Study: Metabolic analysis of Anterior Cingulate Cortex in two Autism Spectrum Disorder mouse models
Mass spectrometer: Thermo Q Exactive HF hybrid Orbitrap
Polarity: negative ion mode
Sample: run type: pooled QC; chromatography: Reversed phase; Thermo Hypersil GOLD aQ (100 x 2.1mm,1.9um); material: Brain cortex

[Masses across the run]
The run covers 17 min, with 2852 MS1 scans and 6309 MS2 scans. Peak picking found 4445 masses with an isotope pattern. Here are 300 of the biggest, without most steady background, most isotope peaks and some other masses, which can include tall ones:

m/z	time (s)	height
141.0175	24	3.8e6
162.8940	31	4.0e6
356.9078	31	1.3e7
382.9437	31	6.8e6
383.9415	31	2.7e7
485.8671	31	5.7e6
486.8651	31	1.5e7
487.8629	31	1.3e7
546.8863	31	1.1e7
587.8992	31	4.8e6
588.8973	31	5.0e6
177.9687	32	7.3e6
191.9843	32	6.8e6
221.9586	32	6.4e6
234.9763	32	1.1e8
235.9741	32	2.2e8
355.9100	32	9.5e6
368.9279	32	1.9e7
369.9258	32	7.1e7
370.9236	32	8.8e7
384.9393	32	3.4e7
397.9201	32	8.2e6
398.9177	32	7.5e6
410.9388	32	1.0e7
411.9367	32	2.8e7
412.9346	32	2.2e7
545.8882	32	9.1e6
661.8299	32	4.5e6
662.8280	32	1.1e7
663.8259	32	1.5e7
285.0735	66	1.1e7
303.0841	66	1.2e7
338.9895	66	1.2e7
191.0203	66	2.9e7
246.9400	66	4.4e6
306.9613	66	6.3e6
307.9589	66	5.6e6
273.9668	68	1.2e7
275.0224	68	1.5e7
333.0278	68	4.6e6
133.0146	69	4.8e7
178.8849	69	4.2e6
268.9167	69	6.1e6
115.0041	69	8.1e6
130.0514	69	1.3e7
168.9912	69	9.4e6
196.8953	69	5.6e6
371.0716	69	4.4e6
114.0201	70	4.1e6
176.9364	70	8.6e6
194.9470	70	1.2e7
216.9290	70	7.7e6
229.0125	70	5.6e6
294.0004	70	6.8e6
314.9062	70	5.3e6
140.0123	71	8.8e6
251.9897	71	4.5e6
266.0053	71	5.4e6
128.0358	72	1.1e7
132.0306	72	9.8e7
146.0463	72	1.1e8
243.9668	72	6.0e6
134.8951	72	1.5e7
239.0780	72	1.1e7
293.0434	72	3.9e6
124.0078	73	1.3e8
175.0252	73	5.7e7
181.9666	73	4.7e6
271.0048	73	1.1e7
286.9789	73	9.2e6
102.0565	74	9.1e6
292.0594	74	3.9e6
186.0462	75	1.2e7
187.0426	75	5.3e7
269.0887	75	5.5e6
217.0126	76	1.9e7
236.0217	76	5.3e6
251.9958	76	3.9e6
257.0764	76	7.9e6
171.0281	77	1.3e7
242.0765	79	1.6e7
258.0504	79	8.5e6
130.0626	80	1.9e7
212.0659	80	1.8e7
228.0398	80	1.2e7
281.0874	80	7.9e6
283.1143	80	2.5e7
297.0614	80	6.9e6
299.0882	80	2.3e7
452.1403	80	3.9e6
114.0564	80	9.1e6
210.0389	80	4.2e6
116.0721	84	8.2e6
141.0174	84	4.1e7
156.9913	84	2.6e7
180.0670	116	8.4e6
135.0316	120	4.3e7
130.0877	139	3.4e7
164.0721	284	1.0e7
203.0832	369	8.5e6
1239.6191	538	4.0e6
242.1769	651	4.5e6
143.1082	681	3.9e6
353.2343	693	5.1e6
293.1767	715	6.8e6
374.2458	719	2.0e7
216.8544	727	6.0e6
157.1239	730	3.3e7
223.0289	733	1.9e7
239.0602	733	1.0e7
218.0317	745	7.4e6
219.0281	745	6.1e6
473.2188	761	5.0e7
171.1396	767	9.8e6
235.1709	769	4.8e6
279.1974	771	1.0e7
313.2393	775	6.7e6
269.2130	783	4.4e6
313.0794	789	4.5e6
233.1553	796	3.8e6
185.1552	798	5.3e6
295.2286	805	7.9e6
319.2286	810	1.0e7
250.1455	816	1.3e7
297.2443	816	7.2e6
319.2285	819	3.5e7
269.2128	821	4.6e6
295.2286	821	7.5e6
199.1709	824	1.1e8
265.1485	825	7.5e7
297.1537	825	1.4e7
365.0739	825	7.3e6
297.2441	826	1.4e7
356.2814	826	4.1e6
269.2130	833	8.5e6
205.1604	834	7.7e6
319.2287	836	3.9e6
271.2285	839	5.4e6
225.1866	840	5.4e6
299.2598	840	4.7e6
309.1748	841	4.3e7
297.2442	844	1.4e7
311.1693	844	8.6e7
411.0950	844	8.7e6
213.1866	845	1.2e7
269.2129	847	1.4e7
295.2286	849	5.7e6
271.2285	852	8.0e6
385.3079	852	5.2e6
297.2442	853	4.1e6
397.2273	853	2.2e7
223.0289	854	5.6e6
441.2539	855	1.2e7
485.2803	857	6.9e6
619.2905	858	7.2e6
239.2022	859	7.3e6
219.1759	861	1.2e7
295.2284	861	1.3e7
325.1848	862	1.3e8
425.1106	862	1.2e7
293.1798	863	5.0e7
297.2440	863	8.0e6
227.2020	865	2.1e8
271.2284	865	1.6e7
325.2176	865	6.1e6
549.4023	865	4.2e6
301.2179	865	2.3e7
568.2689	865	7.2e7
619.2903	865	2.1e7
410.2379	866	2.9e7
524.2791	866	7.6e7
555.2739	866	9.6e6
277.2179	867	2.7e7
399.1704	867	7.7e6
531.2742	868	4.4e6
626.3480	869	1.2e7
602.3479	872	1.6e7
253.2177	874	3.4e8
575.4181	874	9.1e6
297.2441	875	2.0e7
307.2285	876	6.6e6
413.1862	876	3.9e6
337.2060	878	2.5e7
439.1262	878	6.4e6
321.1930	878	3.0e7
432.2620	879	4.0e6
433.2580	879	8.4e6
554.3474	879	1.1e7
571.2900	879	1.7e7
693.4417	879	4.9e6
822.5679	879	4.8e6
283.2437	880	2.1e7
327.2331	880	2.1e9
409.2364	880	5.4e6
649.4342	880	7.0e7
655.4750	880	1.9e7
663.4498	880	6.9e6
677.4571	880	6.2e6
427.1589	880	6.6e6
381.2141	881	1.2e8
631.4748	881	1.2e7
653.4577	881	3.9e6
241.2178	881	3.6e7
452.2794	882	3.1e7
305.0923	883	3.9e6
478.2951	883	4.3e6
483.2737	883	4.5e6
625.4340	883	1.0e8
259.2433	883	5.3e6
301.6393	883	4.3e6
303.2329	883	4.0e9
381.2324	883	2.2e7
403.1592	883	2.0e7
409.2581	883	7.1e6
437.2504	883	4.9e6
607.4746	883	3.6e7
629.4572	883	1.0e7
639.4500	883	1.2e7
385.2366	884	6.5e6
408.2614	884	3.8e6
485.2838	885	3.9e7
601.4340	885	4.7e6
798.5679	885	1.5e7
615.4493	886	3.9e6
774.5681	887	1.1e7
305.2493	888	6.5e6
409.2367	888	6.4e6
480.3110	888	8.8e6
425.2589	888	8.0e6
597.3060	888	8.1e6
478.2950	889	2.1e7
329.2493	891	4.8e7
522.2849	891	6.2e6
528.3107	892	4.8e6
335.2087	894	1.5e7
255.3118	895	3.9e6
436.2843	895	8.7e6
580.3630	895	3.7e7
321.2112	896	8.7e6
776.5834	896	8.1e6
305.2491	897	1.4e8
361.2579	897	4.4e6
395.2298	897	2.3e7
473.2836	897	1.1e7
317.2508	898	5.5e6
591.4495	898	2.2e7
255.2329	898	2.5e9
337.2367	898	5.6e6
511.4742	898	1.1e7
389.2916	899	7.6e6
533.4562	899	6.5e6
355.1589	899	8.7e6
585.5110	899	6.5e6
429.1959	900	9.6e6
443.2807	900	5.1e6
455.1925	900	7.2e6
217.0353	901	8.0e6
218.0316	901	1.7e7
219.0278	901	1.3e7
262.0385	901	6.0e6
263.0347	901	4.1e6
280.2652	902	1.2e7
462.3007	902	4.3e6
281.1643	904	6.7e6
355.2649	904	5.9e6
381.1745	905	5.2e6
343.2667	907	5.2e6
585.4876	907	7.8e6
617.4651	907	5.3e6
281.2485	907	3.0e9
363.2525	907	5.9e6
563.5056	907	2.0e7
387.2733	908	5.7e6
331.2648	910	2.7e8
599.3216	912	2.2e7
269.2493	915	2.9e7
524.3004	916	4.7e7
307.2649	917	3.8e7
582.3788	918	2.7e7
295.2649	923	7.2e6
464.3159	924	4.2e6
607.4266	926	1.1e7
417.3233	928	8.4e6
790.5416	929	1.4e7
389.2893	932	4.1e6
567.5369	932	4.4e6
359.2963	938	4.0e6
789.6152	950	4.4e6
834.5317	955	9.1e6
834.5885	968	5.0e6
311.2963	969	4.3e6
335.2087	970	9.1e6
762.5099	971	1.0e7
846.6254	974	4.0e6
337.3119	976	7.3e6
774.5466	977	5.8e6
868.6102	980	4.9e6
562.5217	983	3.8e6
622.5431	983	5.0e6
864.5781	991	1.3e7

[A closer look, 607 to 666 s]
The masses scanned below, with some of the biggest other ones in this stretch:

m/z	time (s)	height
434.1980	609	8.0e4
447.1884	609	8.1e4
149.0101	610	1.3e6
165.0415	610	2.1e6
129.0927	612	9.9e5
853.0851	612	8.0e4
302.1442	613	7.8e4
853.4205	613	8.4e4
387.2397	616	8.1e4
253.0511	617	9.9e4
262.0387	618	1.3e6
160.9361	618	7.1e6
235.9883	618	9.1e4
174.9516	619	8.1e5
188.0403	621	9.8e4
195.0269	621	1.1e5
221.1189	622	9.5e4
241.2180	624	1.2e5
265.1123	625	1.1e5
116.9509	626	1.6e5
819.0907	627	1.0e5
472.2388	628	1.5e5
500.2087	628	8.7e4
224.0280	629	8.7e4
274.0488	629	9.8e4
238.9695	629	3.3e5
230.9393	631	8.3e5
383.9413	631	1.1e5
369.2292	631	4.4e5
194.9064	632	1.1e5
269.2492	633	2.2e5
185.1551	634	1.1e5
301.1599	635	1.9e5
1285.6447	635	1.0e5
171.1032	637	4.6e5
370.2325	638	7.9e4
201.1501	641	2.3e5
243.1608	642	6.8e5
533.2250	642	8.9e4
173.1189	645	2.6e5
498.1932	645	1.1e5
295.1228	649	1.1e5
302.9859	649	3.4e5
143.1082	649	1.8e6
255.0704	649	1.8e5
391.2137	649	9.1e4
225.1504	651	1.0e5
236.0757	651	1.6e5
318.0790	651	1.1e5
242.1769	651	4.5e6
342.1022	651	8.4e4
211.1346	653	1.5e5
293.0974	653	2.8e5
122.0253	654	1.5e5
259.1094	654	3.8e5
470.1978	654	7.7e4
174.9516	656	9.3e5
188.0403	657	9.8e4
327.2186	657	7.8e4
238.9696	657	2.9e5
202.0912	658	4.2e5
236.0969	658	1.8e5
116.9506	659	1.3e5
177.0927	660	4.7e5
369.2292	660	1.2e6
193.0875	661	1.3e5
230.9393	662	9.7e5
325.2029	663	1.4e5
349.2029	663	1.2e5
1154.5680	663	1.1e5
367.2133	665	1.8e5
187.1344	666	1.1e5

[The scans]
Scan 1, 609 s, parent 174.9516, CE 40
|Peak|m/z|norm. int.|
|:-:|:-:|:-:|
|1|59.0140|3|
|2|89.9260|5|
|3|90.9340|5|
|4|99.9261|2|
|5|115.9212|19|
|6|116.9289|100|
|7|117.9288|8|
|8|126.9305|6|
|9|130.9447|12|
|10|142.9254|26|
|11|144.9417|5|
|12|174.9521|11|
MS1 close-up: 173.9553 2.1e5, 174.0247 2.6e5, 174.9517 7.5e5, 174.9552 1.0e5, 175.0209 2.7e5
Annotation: Reads as inorganic or metal-containing ion. Estimated probability 0.80.

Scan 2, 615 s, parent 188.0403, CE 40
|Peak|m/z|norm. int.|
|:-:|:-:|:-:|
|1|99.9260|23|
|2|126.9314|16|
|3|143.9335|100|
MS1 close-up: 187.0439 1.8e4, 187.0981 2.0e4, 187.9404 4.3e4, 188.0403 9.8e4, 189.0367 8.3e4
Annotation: Reads as inorganic or metal-containing ion. Estimated probability 0.80.

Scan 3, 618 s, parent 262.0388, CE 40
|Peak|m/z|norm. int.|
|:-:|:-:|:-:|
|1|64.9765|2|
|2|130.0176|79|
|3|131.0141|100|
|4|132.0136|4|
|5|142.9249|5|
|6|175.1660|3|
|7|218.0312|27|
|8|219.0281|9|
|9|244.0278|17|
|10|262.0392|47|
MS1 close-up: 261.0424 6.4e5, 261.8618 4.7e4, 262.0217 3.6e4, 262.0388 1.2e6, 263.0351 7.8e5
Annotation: Reads as metal adduct ion. Estimated probability 0.60.

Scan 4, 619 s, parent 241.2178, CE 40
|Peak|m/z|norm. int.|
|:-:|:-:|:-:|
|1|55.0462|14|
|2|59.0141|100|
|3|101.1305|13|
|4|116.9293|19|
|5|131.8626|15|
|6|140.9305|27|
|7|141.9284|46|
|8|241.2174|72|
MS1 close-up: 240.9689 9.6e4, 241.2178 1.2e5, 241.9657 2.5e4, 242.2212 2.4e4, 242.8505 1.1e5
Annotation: Likely formula C15H30O2 ([M-H]-, ion C15H29O2-). The spectrum may be mixed.

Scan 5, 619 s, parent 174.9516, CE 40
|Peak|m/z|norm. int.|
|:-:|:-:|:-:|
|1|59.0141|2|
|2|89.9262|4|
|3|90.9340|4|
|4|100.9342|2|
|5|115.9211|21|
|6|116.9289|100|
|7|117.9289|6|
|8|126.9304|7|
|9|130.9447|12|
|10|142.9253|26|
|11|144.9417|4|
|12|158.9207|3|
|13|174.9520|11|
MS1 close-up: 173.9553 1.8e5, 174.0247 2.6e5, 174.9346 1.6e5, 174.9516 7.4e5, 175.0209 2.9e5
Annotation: Reads as inorganic or metal-containing ion. Estimated probability 0.80.

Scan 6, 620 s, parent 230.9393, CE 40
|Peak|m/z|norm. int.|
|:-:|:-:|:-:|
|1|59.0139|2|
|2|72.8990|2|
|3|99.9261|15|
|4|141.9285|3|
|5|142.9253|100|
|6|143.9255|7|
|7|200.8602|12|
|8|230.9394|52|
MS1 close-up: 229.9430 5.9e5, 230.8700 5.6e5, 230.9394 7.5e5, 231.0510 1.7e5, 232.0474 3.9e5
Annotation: Reads as inorganic or metal-containing ion. Estimated probability 0.80. The spectrum may be mixed.

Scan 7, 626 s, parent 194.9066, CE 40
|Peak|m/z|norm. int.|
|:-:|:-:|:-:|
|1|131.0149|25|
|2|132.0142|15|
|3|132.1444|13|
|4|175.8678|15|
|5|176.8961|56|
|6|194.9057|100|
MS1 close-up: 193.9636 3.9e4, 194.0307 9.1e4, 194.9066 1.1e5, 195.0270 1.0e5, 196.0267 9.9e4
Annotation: Reads as inorganic or metal-containing ion. A better scan would help confirm this. Estimated probability 0.78. The spectrum may be mixed.

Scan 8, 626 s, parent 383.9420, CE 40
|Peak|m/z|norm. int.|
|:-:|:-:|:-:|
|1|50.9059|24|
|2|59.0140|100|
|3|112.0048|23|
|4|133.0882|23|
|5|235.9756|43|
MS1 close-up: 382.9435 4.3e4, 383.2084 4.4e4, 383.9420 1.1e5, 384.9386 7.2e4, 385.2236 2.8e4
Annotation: No confident match or formula.

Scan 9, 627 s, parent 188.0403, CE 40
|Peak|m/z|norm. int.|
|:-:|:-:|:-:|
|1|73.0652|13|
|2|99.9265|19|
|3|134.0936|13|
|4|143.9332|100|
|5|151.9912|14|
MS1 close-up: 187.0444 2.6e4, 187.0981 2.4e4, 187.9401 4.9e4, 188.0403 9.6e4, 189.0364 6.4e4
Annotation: Reads as inorganic or metal-containing ion. A better scan would help confirm this. Estimated probability 0.78.

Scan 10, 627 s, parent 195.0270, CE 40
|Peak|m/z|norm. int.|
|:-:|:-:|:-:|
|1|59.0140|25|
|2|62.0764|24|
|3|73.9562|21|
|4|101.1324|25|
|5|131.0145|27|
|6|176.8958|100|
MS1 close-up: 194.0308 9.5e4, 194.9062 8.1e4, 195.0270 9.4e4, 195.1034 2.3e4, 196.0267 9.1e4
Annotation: Reads as inorganic or metal-containing ion. A better scan would help confirm this. Estimated probability 0.78. The spectrum may be mixed.

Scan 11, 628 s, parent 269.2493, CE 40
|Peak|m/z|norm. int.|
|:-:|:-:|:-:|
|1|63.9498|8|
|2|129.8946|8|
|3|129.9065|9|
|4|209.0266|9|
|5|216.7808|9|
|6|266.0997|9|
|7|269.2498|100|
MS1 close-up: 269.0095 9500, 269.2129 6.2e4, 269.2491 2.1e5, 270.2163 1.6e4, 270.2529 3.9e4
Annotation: Tentative composition C17H33O2-.

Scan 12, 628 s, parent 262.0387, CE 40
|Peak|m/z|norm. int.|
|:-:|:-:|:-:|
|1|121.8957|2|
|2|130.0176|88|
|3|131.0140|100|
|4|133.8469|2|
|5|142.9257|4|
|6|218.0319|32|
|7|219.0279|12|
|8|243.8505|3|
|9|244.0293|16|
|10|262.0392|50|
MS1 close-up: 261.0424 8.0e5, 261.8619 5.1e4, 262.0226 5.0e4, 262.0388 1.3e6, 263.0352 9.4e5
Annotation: Reads as metal adduct ion. Estimated probability 0.60.

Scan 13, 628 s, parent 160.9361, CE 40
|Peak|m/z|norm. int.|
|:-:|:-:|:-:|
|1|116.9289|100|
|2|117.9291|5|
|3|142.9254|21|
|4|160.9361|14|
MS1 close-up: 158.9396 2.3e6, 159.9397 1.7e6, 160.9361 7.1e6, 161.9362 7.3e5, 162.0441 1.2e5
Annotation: Reads as inorganic or metal-containing ion. Estimated probability 0.80.

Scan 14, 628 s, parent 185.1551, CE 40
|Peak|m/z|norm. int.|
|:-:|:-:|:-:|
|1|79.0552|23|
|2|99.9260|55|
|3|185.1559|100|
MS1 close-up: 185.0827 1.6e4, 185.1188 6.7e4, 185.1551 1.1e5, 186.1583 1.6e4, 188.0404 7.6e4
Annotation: Tentative composition C11H21O2-. A better scan would help confirm this.

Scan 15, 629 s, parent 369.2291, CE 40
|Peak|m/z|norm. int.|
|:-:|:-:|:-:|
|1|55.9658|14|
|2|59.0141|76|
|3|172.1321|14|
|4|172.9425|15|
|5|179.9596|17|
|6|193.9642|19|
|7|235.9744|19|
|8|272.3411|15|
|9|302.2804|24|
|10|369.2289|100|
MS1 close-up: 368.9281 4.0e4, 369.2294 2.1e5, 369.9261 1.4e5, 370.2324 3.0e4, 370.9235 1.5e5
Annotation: Ion formula C20H33O6-; adduct and structure open. A better scan would help confirm this.

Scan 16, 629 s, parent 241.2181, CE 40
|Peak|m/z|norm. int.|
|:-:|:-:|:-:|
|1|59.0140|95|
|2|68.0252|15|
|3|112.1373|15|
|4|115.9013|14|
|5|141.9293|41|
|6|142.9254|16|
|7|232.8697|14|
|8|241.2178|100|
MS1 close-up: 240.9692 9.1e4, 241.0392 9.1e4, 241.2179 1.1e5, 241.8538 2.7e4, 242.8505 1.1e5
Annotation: Likely formula C15H30O2 ([M-H]-, ion C15H29O2-). The spectrum may be mixed.

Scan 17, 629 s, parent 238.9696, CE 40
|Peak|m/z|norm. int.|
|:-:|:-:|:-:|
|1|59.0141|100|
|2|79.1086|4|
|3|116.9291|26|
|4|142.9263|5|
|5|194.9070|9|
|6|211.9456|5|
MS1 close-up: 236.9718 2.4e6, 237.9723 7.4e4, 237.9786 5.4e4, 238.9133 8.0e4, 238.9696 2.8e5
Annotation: Tentative formulas, best first: C6H7O6S2- 0.37.

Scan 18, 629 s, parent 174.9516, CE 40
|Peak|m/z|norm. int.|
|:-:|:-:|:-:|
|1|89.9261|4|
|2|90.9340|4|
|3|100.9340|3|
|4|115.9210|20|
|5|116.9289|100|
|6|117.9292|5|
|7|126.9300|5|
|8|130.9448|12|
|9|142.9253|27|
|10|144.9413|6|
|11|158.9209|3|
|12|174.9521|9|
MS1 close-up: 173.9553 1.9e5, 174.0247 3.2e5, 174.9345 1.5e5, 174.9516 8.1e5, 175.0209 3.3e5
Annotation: Reads as inorganic or metal-containing ion. Estimated probability 0.80.

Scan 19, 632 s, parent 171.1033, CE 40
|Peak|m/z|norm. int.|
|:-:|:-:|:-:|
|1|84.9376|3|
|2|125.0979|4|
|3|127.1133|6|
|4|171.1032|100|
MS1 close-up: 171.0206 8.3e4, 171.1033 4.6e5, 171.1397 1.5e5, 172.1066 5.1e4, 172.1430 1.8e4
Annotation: Ion formula C9H15O3-; adduct and structure open. Estimated probability 0.99.
Fragment ions:
125.0979 C8H13O- (loss of CH2O2)
127.1133 C8H15O- (loss of CO2)
171.1032 precursor

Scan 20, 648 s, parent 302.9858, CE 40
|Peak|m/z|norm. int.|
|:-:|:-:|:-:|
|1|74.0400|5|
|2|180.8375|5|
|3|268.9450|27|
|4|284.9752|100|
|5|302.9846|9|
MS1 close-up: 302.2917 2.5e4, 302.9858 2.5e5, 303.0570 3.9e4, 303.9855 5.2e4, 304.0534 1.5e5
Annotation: Reads as inorganic or metal-containing ion. Estimated probability 0.65.

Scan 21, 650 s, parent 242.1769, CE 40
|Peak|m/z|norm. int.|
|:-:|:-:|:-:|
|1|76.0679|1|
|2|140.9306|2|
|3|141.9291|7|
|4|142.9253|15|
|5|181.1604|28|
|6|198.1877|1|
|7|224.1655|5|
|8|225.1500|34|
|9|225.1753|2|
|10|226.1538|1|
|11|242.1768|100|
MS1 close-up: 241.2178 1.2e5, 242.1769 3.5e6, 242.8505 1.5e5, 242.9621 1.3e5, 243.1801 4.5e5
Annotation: Likely formula C13H25NO3 ([M-H]-, ion C13H24NO3-). Estimated probability 0.96. Likely class: Fatty Acyls.
Fragment ions:
181.1604 C12H21O- (loss of CH3NO2)
224.1655 C13H22NO2- (loss of H2O)
225.1500 C13H21O3- (loss of NH3)
242.1768 precursor
Structure candidates for C13H25NO3 [M-H]-, most likely first:
13-amino-13-oxotridecanoic acid, NC(=O)CCCCCCCCCCCC(=O)O (in silico), p=0.17
not listed, p=0.83

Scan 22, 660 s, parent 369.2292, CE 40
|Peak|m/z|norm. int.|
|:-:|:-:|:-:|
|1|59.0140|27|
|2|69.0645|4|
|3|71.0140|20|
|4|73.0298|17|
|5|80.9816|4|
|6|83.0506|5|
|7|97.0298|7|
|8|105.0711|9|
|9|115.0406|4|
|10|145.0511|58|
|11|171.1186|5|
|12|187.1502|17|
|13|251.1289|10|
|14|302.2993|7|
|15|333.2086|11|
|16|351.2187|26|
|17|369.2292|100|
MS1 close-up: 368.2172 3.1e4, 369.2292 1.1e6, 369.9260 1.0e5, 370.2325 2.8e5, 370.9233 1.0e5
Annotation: Likely formula C20H34O6 ([M-H]-, ion C20H33O6-). Estimated probability 0.99. Likely class: Fatty Acyls.
Fragment ions:
59.0140 C2H3O2-
71.0140 C3H3O2-
73.0298 C3H5O2-
83.0506 C5H7O-
97.0298 C5H5O2-
105.0711 C8H9-
115.0406 C5H7O3-
145.0511 C6H9O4-
171.1186 C13H15-
187.1502 C14H19-
251.1289 C14H19O4-
333.2086 C20H29O4- (loss of 2 H2O)
351.2187 C20H31O5- (loss of H2O)
369.2292 precursor

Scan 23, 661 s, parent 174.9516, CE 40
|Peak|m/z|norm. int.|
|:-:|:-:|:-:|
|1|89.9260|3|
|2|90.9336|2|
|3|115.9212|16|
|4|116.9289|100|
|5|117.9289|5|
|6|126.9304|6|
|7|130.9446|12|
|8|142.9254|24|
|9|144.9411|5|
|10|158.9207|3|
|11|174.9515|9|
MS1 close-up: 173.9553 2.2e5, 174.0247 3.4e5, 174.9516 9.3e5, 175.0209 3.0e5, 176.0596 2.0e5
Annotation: Reads as inorganic or metal-containing ion. Estimated probability 0.80.

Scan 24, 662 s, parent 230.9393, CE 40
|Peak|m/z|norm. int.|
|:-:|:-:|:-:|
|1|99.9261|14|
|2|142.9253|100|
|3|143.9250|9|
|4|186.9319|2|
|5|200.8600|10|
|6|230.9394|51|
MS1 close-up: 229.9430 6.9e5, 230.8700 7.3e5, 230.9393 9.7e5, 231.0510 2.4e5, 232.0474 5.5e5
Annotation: Reads as inorganic or metal-containing ion. Estimated probability 0.80. The spectrum may be mixed.

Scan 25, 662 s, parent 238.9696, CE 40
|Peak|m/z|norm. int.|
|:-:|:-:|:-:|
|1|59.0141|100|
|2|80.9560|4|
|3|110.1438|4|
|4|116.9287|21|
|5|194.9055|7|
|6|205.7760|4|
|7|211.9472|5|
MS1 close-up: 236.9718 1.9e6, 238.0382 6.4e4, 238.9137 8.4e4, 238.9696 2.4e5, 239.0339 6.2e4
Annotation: Tentative formulas, best first: C6H7O6S2- 0.47.

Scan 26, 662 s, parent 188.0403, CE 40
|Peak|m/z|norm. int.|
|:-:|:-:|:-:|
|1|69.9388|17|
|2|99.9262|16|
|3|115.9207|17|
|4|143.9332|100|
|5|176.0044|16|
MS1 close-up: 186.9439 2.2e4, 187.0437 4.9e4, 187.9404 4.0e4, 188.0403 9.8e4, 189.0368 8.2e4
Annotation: Reads as inorganic or metal-containing ion. Estimated probability 0.65.

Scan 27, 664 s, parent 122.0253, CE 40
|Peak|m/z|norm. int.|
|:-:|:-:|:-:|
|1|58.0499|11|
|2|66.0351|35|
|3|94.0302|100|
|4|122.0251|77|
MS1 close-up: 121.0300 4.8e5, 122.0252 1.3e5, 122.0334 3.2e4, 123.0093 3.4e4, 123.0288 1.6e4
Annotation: Likely formula C6H5NO2 ([M-H]-, ion C6H4NO2-). Estimated probability 0.89.
Fragment ions:
66.0351 C4H4N- (loss of C2O2)
94.0302 C5H4NO- (loss of CO)
122.0251 precursor

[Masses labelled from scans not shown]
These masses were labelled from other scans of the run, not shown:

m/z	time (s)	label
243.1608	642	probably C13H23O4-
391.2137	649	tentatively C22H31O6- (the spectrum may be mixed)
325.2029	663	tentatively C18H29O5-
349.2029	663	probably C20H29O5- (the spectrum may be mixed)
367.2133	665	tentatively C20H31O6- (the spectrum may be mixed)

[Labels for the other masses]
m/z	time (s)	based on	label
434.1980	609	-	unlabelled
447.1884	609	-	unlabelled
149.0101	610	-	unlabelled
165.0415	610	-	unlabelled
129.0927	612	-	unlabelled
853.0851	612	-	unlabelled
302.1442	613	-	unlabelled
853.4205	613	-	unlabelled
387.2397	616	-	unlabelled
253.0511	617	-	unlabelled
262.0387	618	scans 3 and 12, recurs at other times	probably a metal adduct ion (perhaps background, or a peak's tail)
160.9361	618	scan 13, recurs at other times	probably an inorganic or metal-containing ion (perhaps background, or a peak's tail)
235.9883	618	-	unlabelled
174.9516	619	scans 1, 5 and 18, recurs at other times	probably an inorganic or metal-containing ion (perhaps background, or a peak's tail)
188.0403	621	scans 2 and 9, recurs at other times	probably an inorganic or metal-containing ion (perhaps background, or a peak's tail)
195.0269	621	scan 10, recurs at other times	probably an inorganic or metal-containing ion (perhaps background, or a peak's tail)
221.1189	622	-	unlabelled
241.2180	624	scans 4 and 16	probably C15H30O2 [M-H]- (the spectrum may be mixed)
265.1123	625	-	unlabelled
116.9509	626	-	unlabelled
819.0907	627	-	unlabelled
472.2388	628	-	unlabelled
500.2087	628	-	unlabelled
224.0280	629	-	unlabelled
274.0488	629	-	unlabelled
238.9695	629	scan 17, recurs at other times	unlabelled (perhaps background, or a peak's tail)
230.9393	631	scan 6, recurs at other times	probably an inorganic or metal-containing ion (perhaps background, or a peak's tail)
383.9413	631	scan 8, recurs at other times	unlabelled (perhaps background, or a peak's tail)
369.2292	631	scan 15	probably C20H33O6-
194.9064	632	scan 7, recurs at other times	probably an inorganic or metal-containing ion (perhaps background, or a peak's tail)
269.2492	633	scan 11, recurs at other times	tentatively C17H33O2- (perhaps background, or a peak's tail)
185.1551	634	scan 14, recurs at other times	tentatively C11H21O2- (perhaps background, or a peak's tail)
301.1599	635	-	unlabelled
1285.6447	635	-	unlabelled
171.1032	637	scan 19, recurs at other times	C9H15O3- (perhaps background, or a peak's tail)
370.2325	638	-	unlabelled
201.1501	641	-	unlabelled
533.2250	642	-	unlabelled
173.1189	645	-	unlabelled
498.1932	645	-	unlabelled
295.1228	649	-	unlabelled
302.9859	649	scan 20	probably an inorganic or metal-containing ion
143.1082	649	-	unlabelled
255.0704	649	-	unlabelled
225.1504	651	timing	probably an in-source fragment of the molecule that gives 242.1769 (C13H25NO3)
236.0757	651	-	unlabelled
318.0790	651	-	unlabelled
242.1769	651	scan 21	probably C13H25NO3 [M-H]-
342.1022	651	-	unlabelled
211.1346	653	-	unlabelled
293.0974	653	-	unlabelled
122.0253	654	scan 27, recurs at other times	probably C6H5NO2 [M-H]- (perhaps background, or a peak's tail)
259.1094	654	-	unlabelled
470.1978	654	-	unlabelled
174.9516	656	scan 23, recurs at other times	probably an inorganic or metal-containing ion (perhaps background, or a peak's tail)
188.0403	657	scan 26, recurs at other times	probably an inorganic or metal-containing ion (perhaps background, or a peak's tail)
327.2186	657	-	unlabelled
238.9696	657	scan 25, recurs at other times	unlabelled (perhaps background, or a peak's tail)
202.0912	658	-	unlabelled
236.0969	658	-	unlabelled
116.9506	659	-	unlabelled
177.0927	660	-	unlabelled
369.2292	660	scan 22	probably C20H34O6 [M-H]-
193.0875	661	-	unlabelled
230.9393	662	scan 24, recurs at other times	probably an inorganic or metal-containing ion (perhaps background, or a peak's tail)
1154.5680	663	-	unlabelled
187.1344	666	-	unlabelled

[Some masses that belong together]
- At 651 s, 2 masses probably come from one molecule, C13H25NO3: 242.1769 [M-H]- and 225.1504 fragment.